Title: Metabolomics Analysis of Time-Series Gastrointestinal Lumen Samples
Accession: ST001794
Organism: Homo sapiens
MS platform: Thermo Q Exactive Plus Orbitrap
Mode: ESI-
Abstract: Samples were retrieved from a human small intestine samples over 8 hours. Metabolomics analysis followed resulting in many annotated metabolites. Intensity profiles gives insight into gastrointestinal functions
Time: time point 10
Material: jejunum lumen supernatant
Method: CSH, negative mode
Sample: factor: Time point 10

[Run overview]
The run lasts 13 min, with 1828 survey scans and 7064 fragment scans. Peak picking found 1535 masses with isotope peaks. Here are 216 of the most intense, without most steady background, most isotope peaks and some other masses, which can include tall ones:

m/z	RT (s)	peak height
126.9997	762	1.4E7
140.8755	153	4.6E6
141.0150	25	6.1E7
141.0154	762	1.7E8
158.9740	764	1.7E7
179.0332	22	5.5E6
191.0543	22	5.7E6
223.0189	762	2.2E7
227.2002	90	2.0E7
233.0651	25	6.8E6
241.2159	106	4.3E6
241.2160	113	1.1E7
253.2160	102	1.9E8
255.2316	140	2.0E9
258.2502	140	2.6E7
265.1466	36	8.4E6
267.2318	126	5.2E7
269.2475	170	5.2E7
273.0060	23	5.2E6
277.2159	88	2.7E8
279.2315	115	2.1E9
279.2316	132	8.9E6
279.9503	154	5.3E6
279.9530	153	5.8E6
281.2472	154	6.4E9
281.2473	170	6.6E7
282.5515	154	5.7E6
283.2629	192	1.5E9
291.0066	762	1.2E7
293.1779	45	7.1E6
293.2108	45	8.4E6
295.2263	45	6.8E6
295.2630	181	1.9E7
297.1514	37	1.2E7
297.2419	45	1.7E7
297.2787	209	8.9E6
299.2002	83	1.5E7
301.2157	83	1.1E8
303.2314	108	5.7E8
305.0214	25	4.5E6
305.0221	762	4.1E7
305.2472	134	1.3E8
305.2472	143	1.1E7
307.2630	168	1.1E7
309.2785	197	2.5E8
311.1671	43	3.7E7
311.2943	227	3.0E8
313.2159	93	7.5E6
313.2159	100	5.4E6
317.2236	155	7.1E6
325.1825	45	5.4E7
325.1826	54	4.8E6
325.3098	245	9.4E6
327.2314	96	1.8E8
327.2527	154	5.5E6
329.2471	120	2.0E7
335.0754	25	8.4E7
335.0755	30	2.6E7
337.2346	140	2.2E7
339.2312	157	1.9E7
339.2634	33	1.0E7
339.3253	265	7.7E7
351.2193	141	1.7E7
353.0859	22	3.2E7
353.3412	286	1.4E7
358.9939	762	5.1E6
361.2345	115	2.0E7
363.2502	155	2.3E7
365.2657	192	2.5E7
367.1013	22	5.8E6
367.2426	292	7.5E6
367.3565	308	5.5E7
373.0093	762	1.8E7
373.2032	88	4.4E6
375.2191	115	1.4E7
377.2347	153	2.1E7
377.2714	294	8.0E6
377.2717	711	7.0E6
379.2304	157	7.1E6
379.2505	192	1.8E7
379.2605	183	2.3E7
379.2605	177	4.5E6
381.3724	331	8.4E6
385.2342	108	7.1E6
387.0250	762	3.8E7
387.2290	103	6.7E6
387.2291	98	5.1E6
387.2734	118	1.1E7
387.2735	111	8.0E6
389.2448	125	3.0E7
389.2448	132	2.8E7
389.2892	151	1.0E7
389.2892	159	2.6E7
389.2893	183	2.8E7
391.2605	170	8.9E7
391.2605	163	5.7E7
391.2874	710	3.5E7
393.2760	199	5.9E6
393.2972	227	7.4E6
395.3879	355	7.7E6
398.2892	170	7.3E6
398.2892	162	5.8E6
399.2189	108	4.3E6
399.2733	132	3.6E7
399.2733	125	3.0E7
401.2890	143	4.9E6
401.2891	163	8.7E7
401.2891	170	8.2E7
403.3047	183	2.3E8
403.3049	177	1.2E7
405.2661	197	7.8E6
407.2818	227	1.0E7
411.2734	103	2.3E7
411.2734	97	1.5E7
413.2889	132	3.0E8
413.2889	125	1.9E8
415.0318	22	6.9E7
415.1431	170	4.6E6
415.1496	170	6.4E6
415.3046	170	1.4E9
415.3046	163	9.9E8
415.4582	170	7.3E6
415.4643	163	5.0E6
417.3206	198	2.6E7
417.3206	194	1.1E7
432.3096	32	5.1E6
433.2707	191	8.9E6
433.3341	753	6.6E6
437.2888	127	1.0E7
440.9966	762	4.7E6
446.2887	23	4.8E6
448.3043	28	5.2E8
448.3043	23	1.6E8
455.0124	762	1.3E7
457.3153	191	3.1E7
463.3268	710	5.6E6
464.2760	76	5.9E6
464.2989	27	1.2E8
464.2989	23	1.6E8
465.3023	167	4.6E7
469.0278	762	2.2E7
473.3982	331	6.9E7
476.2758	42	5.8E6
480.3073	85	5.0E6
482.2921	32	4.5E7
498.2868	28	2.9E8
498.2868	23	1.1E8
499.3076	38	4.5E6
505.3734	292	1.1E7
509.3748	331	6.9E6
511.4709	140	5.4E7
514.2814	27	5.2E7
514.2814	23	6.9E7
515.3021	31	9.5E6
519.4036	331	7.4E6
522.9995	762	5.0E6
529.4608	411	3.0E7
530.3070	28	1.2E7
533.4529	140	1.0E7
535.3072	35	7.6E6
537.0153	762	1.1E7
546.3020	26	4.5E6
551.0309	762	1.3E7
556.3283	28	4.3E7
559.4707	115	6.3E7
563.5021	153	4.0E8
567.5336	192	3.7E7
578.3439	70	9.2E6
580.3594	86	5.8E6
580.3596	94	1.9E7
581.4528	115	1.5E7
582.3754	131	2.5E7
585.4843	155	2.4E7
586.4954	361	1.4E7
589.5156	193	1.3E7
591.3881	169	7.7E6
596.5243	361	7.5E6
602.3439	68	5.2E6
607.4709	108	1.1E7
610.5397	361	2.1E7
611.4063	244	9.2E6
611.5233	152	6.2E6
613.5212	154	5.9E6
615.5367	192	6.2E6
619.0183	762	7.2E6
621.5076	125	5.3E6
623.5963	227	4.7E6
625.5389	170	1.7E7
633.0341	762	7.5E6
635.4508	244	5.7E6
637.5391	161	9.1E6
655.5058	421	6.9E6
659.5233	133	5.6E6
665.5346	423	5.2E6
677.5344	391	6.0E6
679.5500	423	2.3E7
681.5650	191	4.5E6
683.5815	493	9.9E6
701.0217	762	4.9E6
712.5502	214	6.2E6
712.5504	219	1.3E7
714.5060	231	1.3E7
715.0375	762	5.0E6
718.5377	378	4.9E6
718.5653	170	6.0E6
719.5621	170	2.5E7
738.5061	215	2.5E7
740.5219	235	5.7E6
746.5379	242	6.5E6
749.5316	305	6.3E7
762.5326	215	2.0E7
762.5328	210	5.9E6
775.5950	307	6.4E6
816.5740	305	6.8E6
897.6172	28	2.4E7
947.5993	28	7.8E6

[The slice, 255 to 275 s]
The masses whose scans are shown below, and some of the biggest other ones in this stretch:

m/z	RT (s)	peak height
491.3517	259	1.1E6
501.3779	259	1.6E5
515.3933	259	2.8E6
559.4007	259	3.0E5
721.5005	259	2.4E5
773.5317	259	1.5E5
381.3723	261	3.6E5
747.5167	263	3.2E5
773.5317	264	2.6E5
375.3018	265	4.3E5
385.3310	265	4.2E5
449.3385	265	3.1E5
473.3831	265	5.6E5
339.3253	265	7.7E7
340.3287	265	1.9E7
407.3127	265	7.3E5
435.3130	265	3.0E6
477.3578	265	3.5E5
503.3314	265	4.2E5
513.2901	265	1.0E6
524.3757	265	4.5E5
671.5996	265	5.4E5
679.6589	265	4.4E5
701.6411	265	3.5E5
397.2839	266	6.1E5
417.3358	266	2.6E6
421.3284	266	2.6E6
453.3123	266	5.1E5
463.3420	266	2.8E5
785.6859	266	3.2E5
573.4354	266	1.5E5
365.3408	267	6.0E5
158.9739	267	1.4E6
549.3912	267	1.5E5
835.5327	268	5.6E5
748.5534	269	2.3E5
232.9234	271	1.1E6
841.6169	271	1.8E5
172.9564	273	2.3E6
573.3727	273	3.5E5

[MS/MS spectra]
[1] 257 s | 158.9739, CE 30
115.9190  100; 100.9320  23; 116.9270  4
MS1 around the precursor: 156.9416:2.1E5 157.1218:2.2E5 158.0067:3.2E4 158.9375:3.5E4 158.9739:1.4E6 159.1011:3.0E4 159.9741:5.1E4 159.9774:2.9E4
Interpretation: Reads as inorganic or metal-containing ion. Confidence 0.80.

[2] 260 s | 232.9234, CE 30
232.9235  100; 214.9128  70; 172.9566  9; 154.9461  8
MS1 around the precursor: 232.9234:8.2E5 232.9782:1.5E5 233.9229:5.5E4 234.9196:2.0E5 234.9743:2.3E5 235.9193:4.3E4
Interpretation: Reads as inorganic or metal-containing ion. Confidence 0.80.

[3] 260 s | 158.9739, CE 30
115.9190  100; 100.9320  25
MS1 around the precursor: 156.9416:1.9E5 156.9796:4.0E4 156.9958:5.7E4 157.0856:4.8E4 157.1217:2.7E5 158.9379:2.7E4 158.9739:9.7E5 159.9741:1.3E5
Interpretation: Reads as inorganic or metal-containing ion. Confidence 0.80.

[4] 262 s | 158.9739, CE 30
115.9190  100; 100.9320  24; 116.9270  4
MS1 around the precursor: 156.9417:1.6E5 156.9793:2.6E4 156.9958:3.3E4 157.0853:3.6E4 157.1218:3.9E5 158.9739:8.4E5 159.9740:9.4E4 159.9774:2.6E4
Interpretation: Reads as inorganic or metal-containing ion. Confidence 0.80.

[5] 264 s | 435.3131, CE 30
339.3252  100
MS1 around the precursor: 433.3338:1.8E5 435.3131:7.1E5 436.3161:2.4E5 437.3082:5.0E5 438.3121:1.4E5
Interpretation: Formula candidates: C23H47O5S-, score 0.74. Top candidate: [M-H]- of C23H48O5S.

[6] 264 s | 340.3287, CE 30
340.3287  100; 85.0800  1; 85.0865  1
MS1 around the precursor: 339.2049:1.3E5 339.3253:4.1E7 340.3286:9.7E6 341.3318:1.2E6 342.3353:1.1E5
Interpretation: Tentative composition C22H43O2-. The selected precursor is its M+1 isotope peak.

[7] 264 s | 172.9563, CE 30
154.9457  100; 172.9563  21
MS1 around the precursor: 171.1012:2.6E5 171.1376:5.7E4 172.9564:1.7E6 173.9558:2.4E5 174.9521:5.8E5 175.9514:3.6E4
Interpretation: Tentative composition C7H3Cl2O-. Possibly formed in the source. Confidence 0.83.

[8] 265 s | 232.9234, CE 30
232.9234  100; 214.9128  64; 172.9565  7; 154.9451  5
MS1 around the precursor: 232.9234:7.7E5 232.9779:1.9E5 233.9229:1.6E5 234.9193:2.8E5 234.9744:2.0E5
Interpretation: Reads as inorganic or metal-containing ion. Confidence 0.80.

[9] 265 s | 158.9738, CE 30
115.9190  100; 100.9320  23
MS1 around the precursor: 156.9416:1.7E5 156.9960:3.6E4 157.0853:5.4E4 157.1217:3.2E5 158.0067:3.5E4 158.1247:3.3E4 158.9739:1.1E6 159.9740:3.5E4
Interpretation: Reads as inorganic or metal-containing ion. Confidence 0.80.

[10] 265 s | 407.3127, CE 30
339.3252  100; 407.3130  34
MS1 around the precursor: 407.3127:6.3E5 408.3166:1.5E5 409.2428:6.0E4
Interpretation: Tentative composition C23H44NaO4-. Another ion of the same compound would help confirm this. Confidence 0.66.
Fragment ions:
m/z 407.3130 C23H44NaO4- (precursor)
m/z 339.3252 C22H43O2- loss of CHNaO2

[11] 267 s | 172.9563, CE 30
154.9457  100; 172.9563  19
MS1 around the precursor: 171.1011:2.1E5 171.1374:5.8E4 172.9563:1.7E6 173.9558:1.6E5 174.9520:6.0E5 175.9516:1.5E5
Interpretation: Tentative composition C7H3Cl2O-. Possibly formed in the source. Confidence 0.83.

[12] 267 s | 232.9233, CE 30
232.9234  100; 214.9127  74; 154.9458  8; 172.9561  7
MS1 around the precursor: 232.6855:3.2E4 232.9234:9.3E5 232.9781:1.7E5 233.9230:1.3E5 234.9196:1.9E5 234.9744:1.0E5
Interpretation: Reads as inorganic or metal-containing ion. Confidence 0.80.

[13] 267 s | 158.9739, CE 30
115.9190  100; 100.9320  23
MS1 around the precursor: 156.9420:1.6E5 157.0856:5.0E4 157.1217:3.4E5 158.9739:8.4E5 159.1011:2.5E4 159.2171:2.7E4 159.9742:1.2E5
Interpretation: Reads as inorganic or metal-containing ion. Confidence 0.80.

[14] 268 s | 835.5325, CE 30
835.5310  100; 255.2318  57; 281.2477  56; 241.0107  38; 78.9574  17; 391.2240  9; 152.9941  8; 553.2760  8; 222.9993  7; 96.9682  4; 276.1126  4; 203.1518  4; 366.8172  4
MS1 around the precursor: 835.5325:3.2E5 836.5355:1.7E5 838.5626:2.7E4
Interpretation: Fragments are those of a phosphatidylinositol. Mass fits PI 16:0_18:1, C43H81O13P, as [M-H]-.
Fragment ions:
m/z 835.5310 C43H80O13P- (precursor)
m/z 553.2760 C25H46O11P-
m/z 281.2477 C18H33O2-
m/z 255.2318 C16H31O2-
m/z 241.0107 C6H10O8P-
m/z 222.9993 C6H8O7P-
m/z 152.9941 C3H6O5P-
m/z 96.9682 H2O4P-

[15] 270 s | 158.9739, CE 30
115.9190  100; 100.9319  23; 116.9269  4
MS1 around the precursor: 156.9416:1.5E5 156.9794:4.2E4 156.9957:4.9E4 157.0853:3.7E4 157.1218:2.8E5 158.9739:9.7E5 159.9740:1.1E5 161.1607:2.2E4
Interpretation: Reads as inorganic or metal-containing ion. Confidence 0.80.

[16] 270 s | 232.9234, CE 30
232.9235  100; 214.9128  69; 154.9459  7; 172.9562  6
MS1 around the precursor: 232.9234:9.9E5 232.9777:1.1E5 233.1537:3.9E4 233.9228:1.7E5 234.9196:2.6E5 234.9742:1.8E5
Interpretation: Reads as inorganic or metal-containing ion. Confidence 0.80.

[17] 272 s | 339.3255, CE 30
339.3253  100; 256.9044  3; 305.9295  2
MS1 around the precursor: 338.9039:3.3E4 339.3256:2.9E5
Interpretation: Tentative composition C22H43O2-. This scan alone may not settle the call.

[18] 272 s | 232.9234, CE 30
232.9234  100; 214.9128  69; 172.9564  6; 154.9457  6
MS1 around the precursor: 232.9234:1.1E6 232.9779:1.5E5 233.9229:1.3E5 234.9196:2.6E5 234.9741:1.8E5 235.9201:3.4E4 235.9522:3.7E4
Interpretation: Reads as inorganic or metal-containing ion. Confidence 0.80.

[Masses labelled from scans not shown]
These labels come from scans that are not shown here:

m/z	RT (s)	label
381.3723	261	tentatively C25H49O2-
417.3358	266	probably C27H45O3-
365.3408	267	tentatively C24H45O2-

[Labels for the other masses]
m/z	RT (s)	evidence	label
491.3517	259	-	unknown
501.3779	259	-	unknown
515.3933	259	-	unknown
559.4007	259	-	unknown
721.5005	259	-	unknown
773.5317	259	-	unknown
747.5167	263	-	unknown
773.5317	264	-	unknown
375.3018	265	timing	probably [M+Cl]- of the molecule that gives 339.3253 (tentatively C22H44O2)
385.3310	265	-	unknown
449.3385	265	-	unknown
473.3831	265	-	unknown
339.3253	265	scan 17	tentatively C22H43O2-, which with 375.3018, 407.3127, 421.3284, 679.6589 and 701.6411 fits [M-H]- of C22H44O2
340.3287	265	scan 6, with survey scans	probably an isotope peak of 339.3253
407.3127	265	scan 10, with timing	probably [M-H+HCOONa]- of the molecule that gives 339.3253 (tentatively C22H44O2)
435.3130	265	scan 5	unknown
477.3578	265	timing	probably [M+CH3COO]- of the molecule that gives 417.3358 (C27H46O3)
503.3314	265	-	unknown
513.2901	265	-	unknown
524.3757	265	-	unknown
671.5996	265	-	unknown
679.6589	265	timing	probably [2M-H]- of the molecule that gives 339.3253 (tentatively C22H44O2)
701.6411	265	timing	probably [2M+Na-2H]- of the molecule that gives 339.3253 (tentatively C22H44O2)
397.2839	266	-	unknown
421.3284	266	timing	probably [M-H+CH3COONa]- of the molecule that gives 339.3253 (tentatively C22H44O2)
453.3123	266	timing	probably [M+Cl]- of the molecule that gives 417.3358 (C27H46O3)
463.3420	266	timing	probably [M+HCOO]- of the molecule that gives 417.3358 (C27H46O3)
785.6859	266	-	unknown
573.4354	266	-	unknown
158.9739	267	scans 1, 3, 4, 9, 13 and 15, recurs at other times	probably an inorganic or metal-containing ion (perhaps background, or a peak's tail)
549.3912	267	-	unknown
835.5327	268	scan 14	PI 16:0_18:1, C43H81O13P [M-H]-
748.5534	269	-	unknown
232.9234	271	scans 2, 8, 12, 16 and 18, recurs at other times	probably an inorganic or metal-containing ion (perhaps background, or a peak's tail)
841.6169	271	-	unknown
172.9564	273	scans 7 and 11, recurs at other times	tentatively C7H3Cl2O- (perhaps background, or a peak's tail)
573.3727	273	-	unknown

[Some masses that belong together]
- At 265 s, 6 masses probably come from one molecule, C22H44O2: 339.3253 [M-H]-, 375.3018 [M+Cl]-, 407.3127 [M-H+HCOONa]-, 421.3284 [M-H+CH3COONa]-, 679.6589 [2M-H]- and 701.6411 [2M+Na-2H]-.
- At 266 s, 4 masses probably come from one molecule, C27H46O3: 417.3358 [M-H]-, 463.3420 [M+HCOO]-, 477.3578 [M+CH3COO]- and 453.3123 [M+Cl]-.